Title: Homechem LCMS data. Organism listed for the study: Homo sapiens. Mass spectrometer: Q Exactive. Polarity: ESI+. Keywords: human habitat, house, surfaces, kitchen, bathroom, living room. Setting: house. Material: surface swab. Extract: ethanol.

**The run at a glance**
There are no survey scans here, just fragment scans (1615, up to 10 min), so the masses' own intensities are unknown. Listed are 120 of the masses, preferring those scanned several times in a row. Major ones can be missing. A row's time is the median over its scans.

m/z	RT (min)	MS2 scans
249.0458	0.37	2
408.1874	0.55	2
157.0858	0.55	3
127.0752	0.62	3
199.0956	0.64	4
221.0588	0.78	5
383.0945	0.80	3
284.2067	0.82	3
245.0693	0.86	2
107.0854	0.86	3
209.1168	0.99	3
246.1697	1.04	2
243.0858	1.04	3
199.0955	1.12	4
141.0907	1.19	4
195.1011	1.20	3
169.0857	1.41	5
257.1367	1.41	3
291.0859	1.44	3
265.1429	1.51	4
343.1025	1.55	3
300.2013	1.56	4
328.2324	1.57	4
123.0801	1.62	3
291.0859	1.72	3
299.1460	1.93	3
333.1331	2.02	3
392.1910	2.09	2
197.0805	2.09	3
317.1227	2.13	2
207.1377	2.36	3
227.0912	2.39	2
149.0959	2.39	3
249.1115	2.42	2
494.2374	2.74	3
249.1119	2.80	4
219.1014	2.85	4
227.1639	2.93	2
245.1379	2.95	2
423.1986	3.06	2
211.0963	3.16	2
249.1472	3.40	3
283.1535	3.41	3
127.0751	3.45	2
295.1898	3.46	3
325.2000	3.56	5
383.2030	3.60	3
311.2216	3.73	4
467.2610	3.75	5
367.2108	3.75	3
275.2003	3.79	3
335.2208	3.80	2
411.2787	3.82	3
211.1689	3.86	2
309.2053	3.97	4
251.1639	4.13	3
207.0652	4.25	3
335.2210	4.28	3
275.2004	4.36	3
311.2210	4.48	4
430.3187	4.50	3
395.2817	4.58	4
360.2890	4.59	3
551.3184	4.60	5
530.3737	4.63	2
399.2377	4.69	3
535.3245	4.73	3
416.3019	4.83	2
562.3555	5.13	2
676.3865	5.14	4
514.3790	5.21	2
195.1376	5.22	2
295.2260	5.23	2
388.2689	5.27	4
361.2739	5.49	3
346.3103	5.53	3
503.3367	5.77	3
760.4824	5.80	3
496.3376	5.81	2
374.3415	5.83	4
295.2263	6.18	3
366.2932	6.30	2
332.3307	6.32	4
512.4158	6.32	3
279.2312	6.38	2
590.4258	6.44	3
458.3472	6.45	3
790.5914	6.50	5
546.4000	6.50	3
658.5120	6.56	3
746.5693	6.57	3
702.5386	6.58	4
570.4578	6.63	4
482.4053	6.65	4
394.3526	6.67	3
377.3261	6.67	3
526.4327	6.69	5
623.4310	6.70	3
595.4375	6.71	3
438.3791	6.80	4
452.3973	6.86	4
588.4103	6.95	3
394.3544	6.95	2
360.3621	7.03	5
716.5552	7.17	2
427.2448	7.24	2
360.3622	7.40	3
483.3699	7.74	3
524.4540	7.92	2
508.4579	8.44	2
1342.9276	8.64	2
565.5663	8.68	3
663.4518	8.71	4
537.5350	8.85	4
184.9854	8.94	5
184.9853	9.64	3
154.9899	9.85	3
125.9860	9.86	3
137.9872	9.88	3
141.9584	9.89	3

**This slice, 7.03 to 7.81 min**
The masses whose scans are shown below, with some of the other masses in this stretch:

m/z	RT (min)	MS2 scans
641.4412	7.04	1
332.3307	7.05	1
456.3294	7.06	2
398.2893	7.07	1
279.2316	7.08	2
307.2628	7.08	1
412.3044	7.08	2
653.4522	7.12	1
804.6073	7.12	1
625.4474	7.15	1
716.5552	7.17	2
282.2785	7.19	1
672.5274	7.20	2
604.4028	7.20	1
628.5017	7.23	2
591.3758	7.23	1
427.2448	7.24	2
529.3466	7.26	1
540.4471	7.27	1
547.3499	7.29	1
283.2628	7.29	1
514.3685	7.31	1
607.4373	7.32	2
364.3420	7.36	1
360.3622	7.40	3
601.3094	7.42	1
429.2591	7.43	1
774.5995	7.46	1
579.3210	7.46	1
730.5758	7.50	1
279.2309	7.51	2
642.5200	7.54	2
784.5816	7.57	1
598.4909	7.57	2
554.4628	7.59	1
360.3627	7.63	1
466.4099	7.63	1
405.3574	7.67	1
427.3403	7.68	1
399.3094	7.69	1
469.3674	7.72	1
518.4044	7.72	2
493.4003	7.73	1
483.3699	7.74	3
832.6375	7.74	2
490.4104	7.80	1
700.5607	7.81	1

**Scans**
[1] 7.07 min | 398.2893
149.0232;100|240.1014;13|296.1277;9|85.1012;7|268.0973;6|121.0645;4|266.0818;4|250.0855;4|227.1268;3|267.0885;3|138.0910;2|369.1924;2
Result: Tentative composition C22H40NO5+. Confidence 0.55.
Annotated peaks: 149.0232: C8H5O3+; 121.0645: C8H9O+; 85.1012: C6H13+

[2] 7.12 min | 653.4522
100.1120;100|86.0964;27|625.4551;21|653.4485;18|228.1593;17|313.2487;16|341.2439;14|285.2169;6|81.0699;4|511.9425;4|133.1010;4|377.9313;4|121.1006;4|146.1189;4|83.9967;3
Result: Small ions: 100.1120 C6H14N+, 86.0964 C5H12N+. Often a marker: 86.0964 (leucine or isoleucine immonium); isomers are possible. Candidate ion formulas, none certain: C39H61N2O6+ 0.40.

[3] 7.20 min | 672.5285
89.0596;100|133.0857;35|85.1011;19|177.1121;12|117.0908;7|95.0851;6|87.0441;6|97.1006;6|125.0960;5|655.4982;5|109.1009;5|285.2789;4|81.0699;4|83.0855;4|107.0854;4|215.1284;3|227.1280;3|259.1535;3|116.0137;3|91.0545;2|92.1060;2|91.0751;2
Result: Small ions: 133.0857 C6H13O3+, 117.0908 C6H13O2+, 97.1006 C7H13+, 95.0851 C7H11+, 89.0596 C4H9O2+, 87.0441 C4H7O2+, 85.1011 C6H13+. Often a marker: 133.0857 (polyethylene glycol unit), 89.0596 (polyethylene glycol unit); isomers are possible.

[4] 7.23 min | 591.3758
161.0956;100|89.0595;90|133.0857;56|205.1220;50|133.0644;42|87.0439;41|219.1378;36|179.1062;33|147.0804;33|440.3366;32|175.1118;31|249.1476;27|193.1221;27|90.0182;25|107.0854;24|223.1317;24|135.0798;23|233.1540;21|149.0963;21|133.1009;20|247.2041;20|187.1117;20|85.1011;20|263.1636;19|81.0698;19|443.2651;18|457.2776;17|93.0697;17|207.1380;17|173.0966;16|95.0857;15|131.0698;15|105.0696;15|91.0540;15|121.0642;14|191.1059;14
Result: Small ions: 149.0963 C10H13O+, 133.1009 C10H13+, 133.0857 C6H13O3+, 131.0698 C6H11O3+, 107.0854 C8H11+, 105.0696 C8H9+, 95.0857 C7H11+, 93.0697 C7H9+, 91.0540 C7H7+, 89.0595 C4H9O2+, 87.0439 C4H7O2+, 85.1011 C6H13+, 81.0698 C6H9+. Often a marker: 133.0857 (polyethylene glycol unit), 89.0595 (polyethylene glycol unit); isomers are possible. Candidate ion formulas, none certain: C31H51N4O7+ 0.10.

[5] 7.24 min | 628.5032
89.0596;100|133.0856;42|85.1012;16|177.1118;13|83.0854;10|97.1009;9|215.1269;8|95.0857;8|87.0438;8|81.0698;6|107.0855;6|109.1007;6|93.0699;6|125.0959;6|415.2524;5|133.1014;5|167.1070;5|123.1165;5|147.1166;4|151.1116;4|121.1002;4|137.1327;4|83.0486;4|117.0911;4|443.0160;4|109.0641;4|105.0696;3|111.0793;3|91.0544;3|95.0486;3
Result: Small ions: 167.1070 C10H15O2+, 133.1014 C10H13+, 133.0856 C6H13O3+, 109.1007 C8H13+, 107.0855 C8H11+, 97.1009 C7H13+, 95.0857 C7H11+, 93.0699 C7H9+, 89.0596 C4H9O2+, 87.0438 C4H7O2+, 85.1012 C6H13+, 83.0854 C6H11+, 81.0698 C6H9+. Often a marker: 133.0856 (polyethylene glycol unit), 89.0596 (polyethylene glycol unit); isomers are possible. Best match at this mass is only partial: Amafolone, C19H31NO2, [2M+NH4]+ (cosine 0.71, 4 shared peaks).

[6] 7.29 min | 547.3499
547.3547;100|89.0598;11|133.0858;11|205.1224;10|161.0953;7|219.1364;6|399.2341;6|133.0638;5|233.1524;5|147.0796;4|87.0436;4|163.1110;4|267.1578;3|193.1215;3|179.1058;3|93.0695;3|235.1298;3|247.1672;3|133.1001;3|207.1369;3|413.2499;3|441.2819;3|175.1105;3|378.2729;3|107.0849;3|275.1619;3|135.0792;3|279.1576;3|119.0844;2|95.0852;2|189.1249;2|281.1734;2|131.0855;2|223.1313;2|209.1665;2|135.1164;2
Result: Small ions: 135.1164 C10H15+, 133.0858 C6H13O3+, 131.0855 C10H11+, 107.0849 C8H11+, 95.0852 C7H11+, 93.0695 C7H9+, 89.0598 C4H9O2+, 87.0436 C4H7O2+. Often a marker: 133.0858 (polyethylene glycol unit), 89.0598 (polyethylene glycol unit); isomers are possible.

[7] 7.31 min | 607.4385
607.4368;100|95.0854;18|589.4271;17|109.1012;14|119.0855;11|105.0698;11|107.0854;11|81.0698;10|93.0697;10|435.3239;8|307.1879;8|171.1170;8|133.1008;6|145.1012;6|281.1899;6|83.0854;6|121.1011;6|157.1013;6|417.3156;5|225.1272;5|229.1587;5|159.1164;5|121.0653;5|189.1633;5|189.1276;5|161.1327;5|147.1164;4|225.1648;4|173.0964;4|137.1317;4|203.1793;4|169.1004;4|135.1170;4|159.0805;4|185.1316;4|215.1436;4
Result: Neutral losses: H2O to 589.4271. Small ions: 171.1170 C13H15+, 169.1004 C13H13+, 161.1327 C12H17+, 159.1164 C12H15+, 157.1013 C12H13+, 147.1164 C11H15+, 145.1012 C11H13+, 135.1170 C10H15+, 133.1008 C10H13+, 119.0855 C9H11+, 109.1012 C8H13+, 107.0854 C8H11+, 105.0698 C8H9+, 95.0854 C7H11+, 93.0697 C7H9+, 83.0854 C6H11+, 81.0698 C6H9+. Candidate ion formulas, none certain: C38H60N2O2P+ 0.09.

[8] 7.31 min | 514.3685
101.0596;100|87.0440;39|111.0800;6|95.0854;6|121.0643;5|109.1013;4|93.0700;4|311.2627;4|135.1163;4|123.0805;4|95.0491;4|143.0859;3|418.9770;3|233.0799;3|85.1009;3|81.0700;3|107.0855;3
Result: Small ions: 121.0643 C8H9O+, 111.0800 C7H11O+, 101.0596 C5H9O2+, 95.0854 C7H11+, 87.0440 C4H7O2+. Candidate ion formulas, none certain: C35H48NO2+ 0.34.

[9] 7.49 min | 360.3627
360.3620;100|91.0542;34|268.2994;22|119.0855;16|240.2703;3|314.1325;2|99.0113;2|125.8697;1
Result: [M]+ of C25H46N; a weak lead is (4-ethylphenyl)methyl-dimethyl-tetradecylazanium, CCCCCCCCCCCCCC[N+](C)(C)Cc1ccc(CC)cc1 or something close to it. Confidence 0.51. Likely class: Benzene and substituted derivatives.
Candidates for C25H46N [M]+, with the chance of each: (4-ethylphenyl)methyl-dimethyl-tetradecylazanium, CCCCCCCCCCCCCC[N+](C)(C)Cc1ccc(CC)cc1 48%; Cetalkonium, CCCCCCCCCCCCCCCC[N+](C)(C)Cc1ccccc1 13%; none of these 39%
Annotated peaks: 360.3620: C25H46N+ precursor; 268.2994: C18H38N+ loss of C7H8; 119.0855: C9H11+; 91.0542: C7H7+

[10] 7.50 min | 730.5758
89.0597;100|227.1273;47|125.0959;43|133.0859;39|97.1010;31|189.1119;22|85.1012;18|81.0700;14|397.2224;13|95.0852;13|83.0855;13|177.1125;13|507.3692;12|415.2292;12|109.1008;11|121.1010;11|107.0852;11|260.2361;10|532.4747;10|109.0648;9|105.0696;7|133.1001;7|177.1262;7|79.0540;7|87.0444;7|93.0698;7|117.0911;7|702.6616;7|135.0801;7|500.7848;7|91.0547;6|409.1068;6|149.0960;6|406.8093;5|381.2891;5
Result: Small ions: 149.0960 C10H13O+, 133.0859 C6H13O3+, 117.0911 C6H13O2+, 109.1008 C8H13+, 109.0648 C7H9O+, 107.0852 C8H11+, 105.0696 C8H9+, 97.1010 C7H13+, 95.0852 C7H11+, 93.0698 C7H9+, 89.0597 C4H9O2+, 87.0444 C4H7O2+, 85.1012 C6H13+, 83.0855 C6H11+, 81.0700 C6H9+, 79.0540 C6H7+. Often a marker: 133.0859 (polyethylene glycol unit), 89.0597 (polyethylene glycol unit); isomers are possible.

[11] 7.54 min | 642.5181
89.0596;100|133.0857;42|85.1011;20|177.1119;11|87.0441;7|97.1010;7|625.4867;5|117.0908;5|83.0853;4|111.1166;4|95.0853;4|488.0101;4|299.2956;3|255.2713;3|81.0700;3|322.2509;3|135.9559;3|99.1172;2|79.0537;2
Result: Small ions: 133.0857 C6H13O3+, 117.0908 C6H13O2+, 97.1010 C7H13+, 89.0596 C4H9O2+, 87.0441 C4H7O2+, 85.1011 C6H13+. Often a marker: 133.0857 (polyethylene glycol unit), 89.0596 (polyethylene glycol unit); isomers are possible.

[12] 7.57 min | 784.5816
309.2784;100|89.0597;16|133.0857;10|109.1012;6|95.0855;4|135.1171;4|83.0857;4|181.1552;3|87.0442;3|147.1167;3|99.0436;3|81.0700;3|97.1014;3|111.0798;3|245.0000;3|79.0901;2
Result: Small ions: 133.0857 C6H13O3+, 109.1012 C8H13+, 89.0597 C4H9O2+. Often a marker: 89.0597 (polyethylene glycol unit); isomers are possible.

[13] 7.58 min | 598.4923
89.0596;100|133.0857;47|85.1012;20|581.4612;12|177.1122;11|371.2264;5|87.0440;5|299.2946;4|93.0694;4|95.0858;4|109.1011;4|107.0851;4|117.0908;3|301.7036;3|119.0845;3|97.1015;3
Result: Small ions: 133.0857 C6H13O3+, 89.0596 C4H9O2+, 85.1012 C6H13+. Often a marker: 133.0857 (polyethylene glycol unit), 89.0596 (polyethylene glycol unit); isomers are possible.

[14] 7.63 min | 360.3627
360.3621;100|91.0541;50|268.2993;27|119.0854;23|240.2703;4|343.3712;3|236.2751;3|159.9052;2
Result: [M]+ of C25H46N; a weak lead is (4-ethylphenyl)methyl-dimethyl-tetradecylazanium, CCCCCCCCCCCCCC[N+](C)(C)Cc1ccc(CC)cc1 or something close to it. Confidence 0.51. Likely class: Benzene and substituted derivatives.
Candidates for C25H46N [M]+, with the chance of each: (4-ethylphenyl)methyl-dimethyl-tetradecylazanium, CCCCCCCCCCCCCC[N+](C)(C)Cc1ccc(CC)cc1 48%; Cetalkonium, CCCCCCCCCCCCCCCC[N+](C)(C)Cc1ccccc1 13%; none of these 39%
Annotated peaks: 360.3621: C25H46N+ precursor; 268.2993: C18H38N+ loss of C7H8; 119.0854: C9H11+; 91.0541: C7H7+

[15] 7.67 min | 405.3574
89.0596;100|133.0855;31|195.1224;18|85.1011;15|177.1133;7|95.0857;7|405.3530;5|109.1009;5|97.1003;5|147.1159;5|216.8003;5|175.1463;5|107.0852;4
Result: [M+H]+ of C23H48O5; a weak lead is 2-[2-[2-(2-pentadecoxyethoxy)ethoxy]ethoxy]ethanol, CCCCCCCCCCCCCCCOCCOCCOCCOCCO or something close to it. Confidence 0.69. Likely class: Organooxygen compounds.
Annotated peaks: 405.3530: C23H49O5+ precursor; 195.1224: C8H19O5+; 147.1159: C11H15+; 109.1009: C8H13+; 97.1003: C7H13+; 95.0857: C7H11+; 85.1011: C6H13+

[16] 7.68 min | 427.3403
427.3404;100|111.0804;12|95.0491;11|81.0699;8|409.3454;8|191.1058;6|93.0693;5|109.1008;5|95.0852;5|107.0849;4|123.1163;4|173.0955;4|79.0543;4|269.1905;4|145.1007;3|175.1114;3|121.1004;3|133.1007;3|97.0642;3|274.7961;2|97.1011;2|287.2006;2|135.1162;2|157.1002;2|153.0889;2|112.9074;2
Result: Appears at about the same time as scan 15, and the two masses fit one molecule, C23H48O5, as [M+H]+ there and [M+Na]+ here. That would make the ion C23H48NaO5+.
Annotated peaks: 427.3404: C23H48NaO5+ precursor; 153.0889: C7H14NaO2+; 145.1007: C11H13+; 135.1162: C10H15+; 133.1007: C10H13+; 123.1163: C9H15+; 111.0804: C7H11O+; 109.1008: C8H13+; 107.0849: C8H11+; 97.1011: C7H13+; 97.0642: C6H9O+; 95.0852: C7H11+; 95.0491: C6H7O+; 93.0693: C7H9+; 81.0699: C6H9+; 79.0543: C6H7+

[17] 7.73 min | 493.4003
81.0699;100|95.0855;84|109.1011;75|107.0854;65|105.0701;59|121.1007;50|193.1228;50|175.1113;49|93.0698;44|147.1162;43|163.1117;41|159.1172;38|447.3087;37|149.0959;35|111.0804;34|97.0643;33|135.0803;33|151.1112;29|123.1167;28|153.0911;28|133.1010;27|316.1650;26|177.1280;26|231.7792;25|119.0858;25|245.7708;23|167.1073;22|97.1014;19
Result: Small ions: 163.1117 C11H15O+, 159.1172 C12H15+, 153.0911 C9H13O2+, 151.1112 C10H15O+, 149.0959 C10H13O+, 147.1162 C11H15+, 133.1010 C10H13+, 123.1167 C9H15+, 119.0858 C9H11+, 111.0804 C7H11O+, 109.1011 C8H13+, 107.0854 C8H11+, 105.0701 C8H9+, 97.1014 C7H13+, 97.0643 C6H9O+, 95.0855 C7H11+, 93.0698 C7H9+, 81.0699 C6H9+. Candidate ion formulas, none certain: C29H53N2O4+ 0.33; C32H54NaO2+ 0.13. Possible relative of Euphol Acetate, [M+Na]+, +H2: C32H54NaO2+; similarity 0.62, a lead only.

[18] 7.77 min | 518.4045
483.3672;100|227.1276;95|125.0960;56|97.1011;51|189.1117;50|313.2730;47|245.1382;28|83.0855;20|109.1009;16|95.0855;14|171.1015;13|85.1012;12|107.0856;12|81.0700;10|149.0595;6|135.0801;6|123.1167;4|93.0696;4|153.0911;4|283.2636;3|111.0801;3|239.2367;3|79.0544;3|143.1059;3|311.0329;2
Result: Tentative composition C28H56NO7+.
Annotated peaks: 483.3672: C28H51O6+ loss of H2O + NH3; 313.2730: C19H37O3+; 245.1382: C12H21O5+; 227.1276: C12H19O4+; 189.1117: C9H17O4+; 171.1015: C9H15O3+; 149.0595: C9H9O2+; 123.1167: C9H15+; 109.1009: C8H13+; 107.0856: C8H11+; 97.1011: C7H13+; 95.0855: C7H11+; 93.0696: C7H9+; 85.1012: C6H13+; 83.0855: C6H11+; 81.0700: C6H9+

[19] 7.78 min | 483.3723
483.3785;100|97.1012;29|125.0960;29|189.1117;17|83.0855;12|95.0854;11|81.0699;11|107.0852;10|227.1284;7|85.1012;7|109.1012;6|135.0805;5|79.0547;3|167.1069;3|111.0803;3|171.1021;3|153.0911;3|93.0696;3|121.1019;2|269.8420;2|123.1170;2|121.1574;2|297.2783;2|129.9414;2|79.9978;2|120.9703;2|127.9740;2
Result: Small ions: 167.1069 C10H15O2+, 153.0911 C9H13O2+, 123.1170 C9H15+, 111.0803 C7H11O+, 109.1012 C8H13+, 107.0852 C8H11+, 97.1012 C7H13+, 95.0854 C7H11+, 93.0696 C7H9+, 85.1012 C6H13+, 83.0855 C6H11+, 81.0699 C6H9+.

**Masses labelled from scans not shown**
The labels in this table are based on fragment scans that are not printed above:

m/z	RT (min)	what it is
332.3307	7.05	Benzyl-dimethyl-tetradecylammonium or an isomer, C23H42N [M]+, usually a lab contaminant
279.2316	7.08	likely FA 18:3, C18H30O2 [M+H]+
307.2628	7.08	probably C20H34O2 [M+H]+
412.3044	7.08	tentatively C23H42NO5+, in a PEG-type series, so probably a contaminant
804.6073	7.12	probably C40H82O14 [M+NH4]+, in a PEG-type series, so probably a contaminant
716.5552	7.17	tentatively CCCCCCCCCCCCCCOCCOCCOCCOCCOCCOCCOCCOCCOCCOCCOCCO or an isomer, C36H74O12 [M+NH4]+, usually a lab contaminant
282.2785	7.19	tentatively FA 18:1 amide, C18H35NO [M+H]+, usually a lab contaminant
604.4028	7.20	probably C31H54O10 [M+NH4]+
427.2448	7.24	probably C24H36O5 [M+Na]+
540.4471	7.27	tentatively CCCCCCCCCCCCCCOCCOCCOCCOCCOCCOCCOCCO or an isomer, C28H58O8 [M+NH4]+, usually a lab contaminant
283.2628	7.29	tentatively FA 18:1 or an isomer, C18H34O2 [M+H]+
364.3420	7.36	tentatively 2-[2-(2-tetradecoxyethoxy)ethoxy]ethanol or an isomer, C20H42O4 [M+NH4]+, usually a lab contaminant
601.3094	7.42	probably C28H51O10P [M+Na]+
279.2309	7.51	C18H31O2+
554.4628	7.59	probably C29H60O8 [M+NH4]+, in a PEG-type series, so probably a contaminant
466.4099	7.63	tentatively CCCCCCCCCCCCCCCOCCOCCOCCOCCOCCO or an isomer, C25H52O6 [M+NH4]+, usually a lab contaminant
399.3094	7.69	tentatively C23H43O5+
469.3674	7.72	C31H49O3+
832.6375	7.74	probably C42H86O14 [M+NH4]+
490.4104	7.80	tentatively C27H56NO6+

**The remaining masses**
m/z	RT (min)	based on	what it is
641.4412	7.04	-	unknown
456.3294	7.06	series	probably a PEG-type polymer or detergent, in a series with steps of C2H4O
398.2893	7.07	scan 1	tentatively C22H40NO5+
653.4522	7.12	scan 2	unknown
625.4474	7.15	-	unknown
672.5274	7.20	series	probably a PEG-type polymer or detergent, in a series with steps of C2H4O
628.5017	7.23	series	probably a PEG-type polymer or detergent, in a series with steps of C2H4O
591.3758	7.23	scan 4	unknown
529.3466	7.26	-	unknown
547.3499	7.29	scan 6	unknown
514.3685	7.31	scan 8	unknown
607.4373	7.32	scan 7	unknown
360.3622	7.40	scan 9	tentatively (4-ethylphenyl)methyl-dimethyl-tetradecylazanium or an isomer, C25H46N [M]+, usually a lab contaminant
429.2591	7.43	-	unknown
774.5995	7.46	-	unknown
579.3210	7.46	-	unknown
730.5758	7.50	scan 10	unknown
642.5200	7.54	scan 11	unknown
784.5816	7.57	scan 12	unknown
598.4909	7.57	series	probably a PEG-type polymer or detergent, in a series with steps of C2H4O
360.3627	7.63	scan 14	tentatively (4-ethylphenyl)methyl-dimethyl-tetradecylazanium or an isomer, C25H46N [M]+, usually a lab contaminant
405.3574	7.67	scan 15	tentatively 2-[2-[2-(2-pentadecoxyethoxy)ethoxy]ethoxy]ethanol or an isomer, C23H48O5 [M+H]+, usually a lab contaminant
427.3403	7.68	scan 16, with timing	probably [M+Na]+ of the molecule that gives 405.3574 (C23H48O5), usually a lab contaminant
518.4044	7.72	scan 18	tentatively C28H56NO7+
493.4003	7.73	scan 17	unknown
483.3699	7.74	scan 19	unknown
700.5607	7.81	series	probably a PEG-type polymer or detergent, in a series with steps of C2H4O

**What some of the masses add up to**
- At 7.67 min, 2 masses probably come from one molecule, tentatively 2-[2-[2-(2-pentadecoxyethoxy)ethoxy]ethoxy]ethanol or an isomer (C23H48O5), usually a lab contaminant: 405.3574 [M+H]+ and 427.3403 [M+Na]+.